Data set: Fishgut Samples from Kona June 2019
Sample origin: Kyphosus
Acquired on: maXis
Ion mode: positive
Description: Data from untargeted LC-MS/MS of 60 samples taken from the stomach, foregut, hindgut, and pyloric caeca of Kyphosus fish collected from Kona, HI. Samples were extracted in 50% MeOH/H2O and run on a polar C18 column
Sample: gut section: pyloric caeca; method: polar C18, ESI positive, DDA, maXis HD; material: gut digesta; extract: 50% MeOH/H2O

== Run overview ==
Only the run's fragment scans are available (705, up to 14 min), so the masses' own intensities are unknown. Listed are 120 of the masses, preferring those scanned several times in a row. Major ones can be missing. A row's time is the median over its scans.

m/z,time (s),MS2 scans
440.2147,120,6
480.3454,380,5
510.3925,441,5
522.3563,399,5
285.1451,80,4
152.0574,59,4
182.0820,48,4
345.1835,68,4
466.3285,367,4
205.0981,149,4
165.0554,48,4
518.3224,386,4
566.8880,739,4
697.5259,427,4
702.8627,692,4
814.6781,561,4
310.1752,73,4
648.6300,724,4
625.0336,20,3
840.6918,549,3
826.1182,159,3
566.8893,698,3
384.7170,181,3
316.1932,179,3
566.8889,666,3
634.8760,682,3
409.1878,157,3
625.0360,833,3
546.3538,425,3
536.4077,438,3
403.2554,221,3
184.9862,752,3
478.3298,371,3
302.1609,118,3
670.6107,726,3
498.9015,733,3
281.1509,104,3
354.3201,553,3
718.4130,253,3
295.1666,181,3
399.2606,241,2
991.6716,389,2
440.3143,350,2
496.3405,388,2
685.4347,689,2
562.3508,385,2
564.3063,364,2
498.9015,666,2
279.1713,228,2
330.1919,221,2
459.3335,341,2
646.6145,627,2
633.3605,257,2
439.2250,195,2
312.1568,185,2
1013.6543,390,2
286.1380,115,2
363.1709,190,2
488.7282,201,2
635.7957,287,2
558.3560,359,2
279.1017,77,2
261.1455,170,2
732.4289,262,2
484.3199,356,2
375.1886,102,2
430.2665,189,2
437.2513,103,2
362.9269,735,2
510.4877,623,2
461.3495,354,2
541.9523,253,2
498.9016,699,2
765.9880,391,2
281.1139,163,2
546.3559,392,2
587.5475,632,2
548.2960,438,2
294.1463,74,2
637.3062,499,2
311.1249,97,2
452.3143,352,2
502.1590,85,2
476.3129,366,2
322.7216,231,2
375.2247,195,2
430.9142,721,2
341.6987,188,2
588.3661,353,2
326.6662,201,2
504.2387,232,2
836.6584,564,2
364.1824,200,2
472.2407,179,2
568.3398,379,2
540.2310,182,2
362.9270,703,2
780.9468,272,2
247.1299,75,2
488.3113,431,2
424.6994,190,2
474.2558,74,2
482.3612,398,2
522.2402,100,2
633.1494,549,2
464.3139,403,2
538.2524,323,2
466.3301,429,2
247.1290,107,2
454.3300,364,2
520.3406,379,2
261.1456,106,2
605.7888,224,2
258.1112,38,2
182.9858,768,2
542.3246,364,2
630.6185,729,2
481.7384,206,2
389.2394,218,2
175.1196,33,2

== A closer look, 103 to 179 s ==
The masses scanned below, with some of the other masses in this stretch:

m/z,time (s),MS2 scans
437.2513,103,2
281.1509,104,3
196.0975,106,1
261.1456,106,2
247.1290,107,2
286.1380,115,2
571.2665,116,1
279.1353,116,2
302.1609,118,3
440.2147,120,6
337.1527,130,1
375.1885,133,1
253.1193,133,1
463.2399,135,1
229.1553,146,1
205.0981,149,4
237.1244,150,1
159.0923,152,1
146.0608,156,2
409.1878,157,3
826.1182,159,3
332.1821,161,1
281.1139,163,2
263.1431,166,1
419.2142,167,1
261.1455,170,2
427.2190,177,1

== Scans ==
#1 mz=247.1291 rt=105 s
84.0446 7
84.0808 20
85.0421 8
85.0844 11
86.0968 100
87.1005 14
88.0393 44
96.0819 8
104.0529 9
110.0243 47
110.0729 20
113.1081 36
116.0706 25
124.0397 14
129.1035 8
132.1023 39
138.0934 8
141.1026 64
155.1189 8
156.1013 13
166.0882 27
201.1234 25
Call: Formula C10H18N2O5, ion [M+H]+. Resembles aspartylleucine (CC(C)CC(NC(=O)C(N)CC(=O)O)C(=O)O) but not peak for peak; possibly an isomer.
Peak assignments: m/z 84.0446 C4H6NO+ | m/z 84.0808 C5H10N+ | m/z 86.0968 C5H12N+ | m/z 88.0393 C3H6NO2+ | m/z 110.0243 C5H4NO2+ | m/z 113.1081 C6H13N2+ | m/z 116.0706 C5H10NO2+ | m/z 124.0397 C6H6NO2+ | m/z 132.1023 C6H14NO2+ | m/z 141.1026 C7H13N2O+ | m/z 155.1189 C8H15N2O+ loss of C2H4O4 | m/z 201.1234 C9H17N2O3+ loss of CH2O2

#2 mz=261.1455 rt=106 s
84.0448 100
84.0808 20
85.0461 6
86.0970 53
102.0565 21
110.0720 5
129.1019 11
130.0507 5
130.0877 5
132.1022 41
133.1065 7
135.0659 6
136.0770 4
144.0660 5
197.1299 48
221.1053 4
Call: Likely formula C11H20N2O5 ([M+H]+, ion C11H21N2O5+). (p = 0.97). Class: Carboxylic acids and derivatives.
Peak assignments: m/z 84.0448 C4H6NO+ | m/z 84.0808 C5H10N+ | m/z 86.0970 C5H12N+ | m/z 102.0565 C4H8NO2+ | m/z 130.0507 C5H8NO3+ | m/z 130.0877 C6H12NO2+ | m/z 132.1022 C6H14NO2+ | m/z 135.0659 C5H11O4+ | m/z 136.0770 C8H10NO+ | m/z 144.0660 C6H10NO3+ | m/z 197.1299 C10H17N2O2+ loss of CH2O2 + H2O
Structure candidates for C11H20N2O5 [M+H]+, most likely first: Glu-Leu, CC(C)CC(NC(=O)C(N)CCC(=O)O)C(=O)O: 0.50 | glutamylisoleucine, CCC(C)C(NC(=O)C(N)CCC(=O)O)C(=O)O: 0.04 | something else: 0.46

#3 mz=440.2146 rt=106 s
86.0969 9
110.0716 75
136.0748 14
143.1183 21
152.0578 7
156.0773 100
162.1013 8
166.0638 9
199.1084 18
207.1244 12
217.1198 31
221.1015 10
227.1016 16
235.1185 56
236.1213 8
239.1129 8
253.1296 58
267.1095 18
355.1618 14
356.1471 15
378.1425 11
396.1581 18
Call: Low-mass fragments fit 86.0969 C5H12N+.

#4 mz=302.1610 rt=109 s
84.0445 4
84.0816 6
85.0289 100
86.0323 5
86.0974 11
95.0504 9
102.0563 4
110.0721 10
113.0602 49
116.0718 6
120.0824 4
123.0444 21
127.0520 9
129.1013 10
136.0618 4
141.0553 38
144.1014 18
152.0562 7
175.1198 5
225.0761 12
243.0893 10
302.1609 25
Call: acylcarnitine; CAR 7:2;O2; C14H23NO6; [M+H]+.
Peak assignments: m/z 84.0445 C4H6NO+ | m/z 84.0816 C5H10N+ | m/z 85.0289 C4H5O2+ | m/z 86.0974 C5H12N+ | m/z 95.0504 C6H7O+ | m/z 102.0563 C4H8NO2+ | m/z 113.0602 C6H9O2+ | m/z 116.0718 C5H10NO2+ | m/z 123.0444 C7H7O2+ | m/z 136.0618 C4H10NO4+ | m/z 141.0553 C7H9O3+ | m/z 152.0562 C4H10NO5+ | m/z 225.0761 C11H13O5+ | m/z 302.1609 C14H24NO6+ precursor

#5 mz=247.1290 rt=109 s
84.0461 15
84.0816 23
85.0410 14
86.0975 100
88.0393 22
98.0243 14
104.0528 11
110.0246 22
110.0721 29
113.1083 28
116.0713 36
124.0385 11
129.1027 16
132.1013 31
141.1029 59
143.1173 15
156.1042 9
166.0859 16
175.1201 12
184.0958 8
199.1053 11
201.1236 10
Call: C10H18N2O5, [M+H]+: aspartylleucine or an isomer (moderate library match). CC(C)CC(NC(=O)C(N)CC(=O)O)C(=O)O.
Peak assignments: m/z 84.0816 C5H10N+ | m/z 85.0410 C3H5N2O+ | m/z 86.0975 C5H12N+ | m/z 88.0393 C3H6NO2+ | m/z 98.0243 C4H4NO2+ | m/z 110.0246 C5H4NO2+ | m/z 113.1083 C6H13N2+ | m/z 116.0713 C5H10NO2+ | m/z 141.1029 C7H13N2O+ | m/z 166.0859 C9H12NO2+ | m/z 201.1236 C9H17N2O3+ loss of CH2O2

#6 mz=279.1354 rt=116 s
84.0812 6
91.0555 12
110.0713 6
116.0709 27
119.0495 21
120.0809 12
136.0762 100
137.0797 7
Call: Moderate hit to tyrosyl-proline, NC(Cc1ccc(O)cc1)C(=O)N1CCCC1C(=O)O; C14H18N2O4 as [M+H]+. The formula is firmer than the structure.
Peak assignments: m/z 84.0812 C5H10N+ | m/z 91.0555 C7H7+ | m/z 116.0709 C5H10NO2+ | m/z 119.0495 C8H7O+ | m/z 136.0762 C8H10NO+

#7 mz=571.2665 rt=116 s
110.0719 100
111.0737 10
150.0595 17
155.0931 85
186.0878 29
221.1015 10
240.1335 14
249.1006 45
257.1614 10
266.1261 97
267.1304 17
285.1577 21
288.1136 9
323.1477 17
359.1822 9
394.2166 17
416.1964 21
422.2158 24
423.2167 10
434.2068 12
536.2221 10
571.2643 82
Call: Low-mass fragments fit 155.0931 C6H11N4O+.

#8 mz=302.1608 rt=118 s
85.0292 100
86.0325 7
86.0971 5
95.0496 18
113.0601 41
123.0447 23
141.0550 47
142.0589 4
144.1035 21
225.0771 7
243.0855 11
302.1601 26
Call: CAR 7:2;O2, C14H23NO6, [M+H]+; acylcarnitine by its class-specific fragments.
Peak assignments: m/z 85.0292 C4H5O2+ | m/z 86.0971 C5H12N+ | m/z 95.0496 C6H7O+ | m/z 113.0601 C6H9O2+ | m/z 123.0447 C7H7O2+ | m/z 141.0550 C7H9O3+ | m/z 144.1035 C7H14NO2+ | m/z 225.0771 C11H13O5+ | m/z 302.1601 C14H24NO6+ precursor

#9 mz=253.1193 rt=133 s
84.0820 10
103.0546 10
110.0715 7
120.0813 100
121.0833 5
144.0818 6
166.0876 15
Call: Tentatively Ser-phe, NC(CO)C(=O)NC(Cc1ccccc1)C(=O)O or a related isomer (C12H16N2O4, [M+H]+). (p = 0.67).
Peak assignments: m/z 84.0820 C5H10N+ | m/z 103.0546 C8H7+ | m/z 144.0818 C10H10N+ | m/z 166.0876 C9H12NO2+ loss of C3H5NO2

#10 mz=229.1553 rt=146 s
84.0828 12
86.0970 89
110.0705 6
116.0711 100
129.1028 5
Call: Tentatively H-Ile-Pro-OH, CCC(C)C(N)C(=O)N1CCCC1C(=O)O or a related isomer (C11H20N2O3, [M+H]+). (p = 0.51). Class: Carboxylic acids and derivatives.
Peak assignments: m/z 86.0970 C5H12N+ | m/z 116.0711 C5H10NO2+
Structure candidates for C11H20N2O3 [M+H]+, most likely first: H-Ile-Pro-OH, CCC(C)C(N)C(=O)N1CCCC1C(=O)O: 0.18 | Leucylproline, CC(C)CC(N)C(=O)N1CCCC1C(=O)O: 0.14 | something else: 0.68

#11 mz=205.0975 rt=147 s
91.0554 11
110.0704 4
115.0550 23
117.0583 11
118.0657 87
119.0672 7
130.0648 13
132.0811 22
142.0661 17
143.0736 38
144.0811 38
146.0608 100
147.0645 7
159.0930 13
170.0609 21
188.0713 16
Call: [M+H]+, C11H12N2O2, NC(Cc1c[nH]c2ccccc12)C(=O)O, Tryptophan [level 2].
Peak assignments: m/z 91.0554 C7H7+ | m/z 115.0550 C9H7+ loss of C2H6N2O2 | m/z 117.0583 C8H7N+• | m/z 118.0657 C8H8N+ (*c1c[nH]c2ccccc12) | m/z 130.0648 C9H8N+ indolylmethyl (quinolinium) | m/z 132.0811 C9H10N+ (*Cc1c[nH]c2ccccc12) | m/z 142.0661 C10H8N+ loss of CH5NO2 | m/z 143.0736 C10H9N+• | m/z 144.0811 C10H10N+ loss of CH3NO2 | m/z 146.0608 C9H8NO+ loss of C2H5NO | m/z 159.0930 C10H11N2+ tryptophan immonium | m/z 170.0609 C11H8NO+ loss of H2O + NH3 | m/z 188.0713 C11H10NO2+ loss of NH3

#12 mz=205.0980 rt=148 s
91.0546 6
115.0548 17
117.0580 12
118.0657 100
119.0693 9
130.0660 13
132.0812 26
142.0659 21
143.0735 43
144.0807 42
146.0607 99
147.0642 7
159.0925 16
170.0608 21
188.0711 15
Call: [M+H]+ of Tryptophan (C11H12N2O2); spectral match. NC(Cc1c[nH]c2ccccc12)C(=O)O.
Peak assignments: m/z 91.0546 C7H7+ | m/z 115.0548 C9H7+ loss of C2H6N2O2 | m/z 117.0580 C8H7N+• | m/z 118.0657 C8H8N+ (*c1c[nH]c2ccccc12) | m/z 130.0660 C9H8N+ indolylmethyl (quinolinium) | m/z 132.0812 C9H10N+ (*Cc1c[nH]c2ccccc12) | m/z 142.0659 C10H8N+ loss of CH5NO2 | m/z 143.0735 C10H9N+• | m/z 144.0807 C10H10N+ loss of CH3NO2 | m/z 146.0607 C9H8NO+ loss of C2H5NO | m/z 159.0925 C10H11N2+ tryptophan immonium | m/z 170.0608 C11H8NO+ loss of H2O + NH3 | m/z 188.0711 C11H10NO2+ loss of NH3

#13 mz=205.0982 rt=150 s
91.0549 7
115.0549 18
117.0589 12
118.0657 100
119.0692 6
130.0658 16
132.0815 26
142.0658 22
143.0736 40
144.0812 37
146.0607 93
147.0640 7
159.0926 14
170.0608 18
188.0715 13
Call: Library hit: Tryptophan; C11H12N2O2; [M+H]+; NC(Cc1c[nH]c2ccccc12)C(=O)O.
Peak assignments: m/z 91.0549 C7H7+ | m/z 115.0549 C9H7+ loss of C2H6N2O2 | m/z 117.0589 C8H7N+• | m/z 118.0657 C8H8N+ (*c1c[nH]c2ccccc12) | m/z 130.0658 C9H8N+ indolylmethyl (quinolinium) | m/z 132.0815 C9H10N+ (*Cc1c[nH]c2ccccc12) | m/z 142.0658 C10H8N+ loss of CH5NO2 | m/z 143.0736 C10H9N+• | m/z 144.0812 C10H10N+ loss of CH3NO2 | m/z 146.0607 C9H8NO+ loss of C2H5NO | m/z 159.0926 C10H11N2+ tryptophan immonium | m/z 170.0608 C11H8NO+ loss of H2O + NH3 | m/z 188.0715 C11H10NO2+ loss of NH3

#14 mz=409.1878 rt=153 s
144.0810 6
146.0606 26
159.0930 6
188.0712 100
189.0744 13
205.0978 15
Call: Composition C22H25N4O4+; not identified further. (p = 0.99).
Peak assignments: m/z 144.0810 C10H10N+ | m/z 146.0606 C9H8NO+ | m/z 159.0930 C10H11N2+ | m/z 188.0712 C11H10NO2+ | m/z 205.0978 C11H13N2O2+

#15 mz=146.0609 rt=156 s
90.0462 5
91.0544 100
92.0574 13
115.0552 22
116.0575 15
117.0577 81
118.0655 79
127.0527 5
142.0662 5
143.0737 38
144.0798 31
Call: Composition C9H8NO+; not identified further. (p = 1.00). Class: Indoles and derivatives.
Peak assignments: m/z 91.0544 C7H7+ loss of C2HNO | m/z 117.0577 C8H7N+• | m/z 118.0655 C8H8N+ loss of CO

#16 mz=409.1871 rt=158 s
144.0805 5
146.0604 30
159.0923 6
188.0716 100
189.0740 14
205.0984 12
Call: Composition C22H25N4O4+; not identified further. (p = 0.99). Class: Indoles and derivatives.
Peak assignments: m/z 144.0805 C10H10N+ | m/z 146.0604 C9H8NO+ | m/z 159.0923 C10H11N2+ | m/z 188.0716 C11H10NO2+ | m/z 205.0984 C11H13N2O2+

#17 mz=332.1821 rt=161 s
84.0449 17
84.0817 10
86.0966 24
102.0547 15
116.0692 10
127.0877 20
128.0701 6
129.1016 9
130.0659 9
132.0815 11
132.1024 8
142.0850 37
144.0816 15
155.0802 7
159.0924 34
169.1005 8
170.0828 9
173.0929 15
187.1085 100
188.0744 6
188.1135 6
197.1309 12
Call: Likely formula C14H25N3O6 ([M+H]+, ion C14H26N3O6+). (p = 0.90).
Peak assignments: m/z 84.0449 C4H6NO+ | m/z 84.0817 C5H10N+ | m/z 86.0966 C5H12N+ | m/z 102.0547 C4H8NO2+ | m/z 127.0877 C6H11N2O+ | m/z 130.0659 C9H8N+ | m/z 132.0815 C9H10N+ | m/z 132.1024 C6H14NO2+ | m/z 144.0816 C10H10N+ | m/z 159.0924 C10H11N2+ | m/z 170.0828 C8H12NO3+ | m/z 173.0929 C7H13N2O3+ | m/z 187.1085 C8H15N2O3+

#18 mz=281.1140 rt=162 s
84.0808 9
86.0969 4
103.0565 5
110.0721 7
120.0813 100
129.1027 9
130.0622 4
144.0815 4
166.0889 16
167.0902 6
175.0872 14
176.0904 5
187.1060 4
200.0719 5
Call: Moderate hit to Asp-Phe, NC(CC(=O)O)C(=O)NC(Cc1ccccc1)C(=O)O; C13H16N2O5 as [M+H]+. The formula is firmer than the structure.
Peak assignments: m/z 144.0815 C10H10N+ | m/z 175.0872 C10H11N2O+ | m/z 200.0719 C12H10NO2+

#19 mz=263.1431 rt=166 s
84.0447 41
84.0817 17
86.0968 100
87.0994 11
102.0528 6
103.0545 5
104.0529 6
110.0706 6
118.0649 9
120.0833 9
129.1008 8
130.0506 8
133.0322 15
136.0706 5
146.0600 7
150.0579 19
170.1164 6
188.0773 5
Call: Best ion formula, uncertain: C11H23N2O3S+. The call may need more than this one scan. (p = 0.73).
Peak assignments: m/z 84.0447 C4H6NO+ | m/z 84.0817 C5H10N+ | m/z 86.0968 C5H12N+ | m/z 103.0545 C8H7+ | m/z 104.0529 C4H10NS+ | m/z 118.0649 C8H8N+ | m/z 130.0506 C5H8NO3+ | m/z 133.0322 C5H9O2S+
Structure candidates for C11H22N2O3S [M+H]+, most likely first: Leu-met, CSCCC(NC(=O)C(N)CC(C)C)C(=O)O: 0.11 | H-Ile-Met-OH, CCC(C)C(N)C(=O)NC(CCSC)C(=O)O: 0.04 | something else: 0.85

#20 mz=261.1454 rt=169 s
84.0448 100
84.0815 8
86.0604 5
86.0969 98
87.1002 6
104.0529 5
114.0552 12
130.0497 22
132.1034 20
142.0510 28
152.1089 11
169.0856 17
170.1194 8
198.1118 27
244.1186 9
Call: [M+H]+ of C11H20N2O5. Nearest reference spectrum gamma-Glutamylleucine, CC(C)CC(NC(=O)CCC(N)C(=O)O)C(=O)O; the fit is partial, so an isomer is as likely.
Peak assignments: m/z 84.0448 C4H6NO+ | m/z 86.0969 C5H12N+ | m/z 114.0552 C5H8NO2+ | m/z 130.0497 C5H8NO3+ | m/z 132.1034 C6H14NO2+ | m/z 142.0510 C6H8NO3+ | m/z 170.1194 C9H16NO2+ loss of C2H5NO3

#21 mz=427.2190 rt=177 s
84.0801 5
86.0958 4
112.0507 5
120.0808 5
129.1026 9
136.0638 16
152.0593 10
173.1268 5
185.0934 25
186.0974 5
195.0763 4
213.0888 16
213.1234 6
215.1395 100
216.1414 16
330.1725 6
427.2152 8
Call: Likely formula C19H30N4O7 ([M+H]+, ion C19H31N4O7+). (p = 0.87).
Peak assignments: m/z 84.0801 C5H10N+ | m/z 86.0958 C5H12N+ | m/z 112.0507 C4H6N3O+ | m/z 136.0638 C7H8N2O+• | m/z 152.0593 C7H8N2O2+• | m/z 185.0934 C8H13N2O3+ | m/z 195.0763 C9H11N2O3+ | m/z 213.0888 C9H13N2O4+ | m/z 213.1234 C10H17N2O3+ | m/z 215.1395 C10H19N2O3+
Structure candidates for C19H30N4O7 [M+H]+, most likely first: CC(C)C(NC(=O)C1CCCN1C(=O)C(CC(=O)O)NC(=O)C1CCCN1)C(=O)O (in silico): 0.18 | something else: 0.82

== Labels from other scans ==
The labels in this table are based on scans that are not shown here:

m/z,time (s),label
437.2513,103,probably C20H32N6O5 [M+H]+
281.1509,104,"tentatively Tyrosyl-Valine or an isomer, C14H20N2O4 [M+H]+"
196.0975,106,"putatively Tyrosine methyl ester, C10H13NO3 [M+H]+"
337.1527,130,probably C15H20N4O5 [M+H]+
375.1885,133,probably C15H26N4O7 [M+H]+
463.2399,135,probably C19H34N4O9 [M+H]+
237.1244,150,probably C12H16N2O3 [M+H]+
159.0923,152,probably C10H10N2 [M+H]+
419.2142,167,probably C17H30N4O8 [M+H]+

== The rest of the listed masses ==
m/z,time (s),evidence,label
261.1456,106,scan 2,probably C11H20N2O5 [M+H]+
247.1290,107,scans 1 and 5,"tentatively aspartylleucine or an isomer, C10H18N2O5 [M+H]+"
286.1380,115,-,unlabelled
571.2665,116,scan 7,unlabelled
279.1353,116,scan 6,"tentatively tyrosyl-proline or an isomer, C14H18N2O4 [M+H]+"
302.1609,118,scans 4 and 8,"CAR 7:2;O2, C14H23NO6 [M+H]+"
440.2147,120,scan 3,unlabelled
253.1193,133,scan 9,"tentatively Ser-phe or an isomer, C12H16N2O4 [M+H]+"
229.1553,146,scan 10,"tentatively H-Ile-Pro-OH or an isomer, C11H20N2O3 [M+H]+"
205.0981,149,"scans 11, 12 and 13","putatively Tryptophan, C11H12N2O2 [M+H]+"
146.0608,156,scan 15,C9H8NO+
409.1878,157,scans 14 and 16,C22H25N4O4+
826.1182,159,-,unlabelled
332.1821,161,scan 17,probably C14H25N3O6 [M+H]+
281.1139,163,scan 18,"tentatively Asp-Phe or an isomer, C13H16N2O5 [M+H]+"
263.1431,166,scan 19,tentatively C11H23N2O3S+
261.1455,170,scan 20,"tentatively gamma-Glutamylleucine or an isomer, C11H20N2O5 [M+H]+"
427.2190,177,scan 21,probably C19H30N4O7 [M+H]+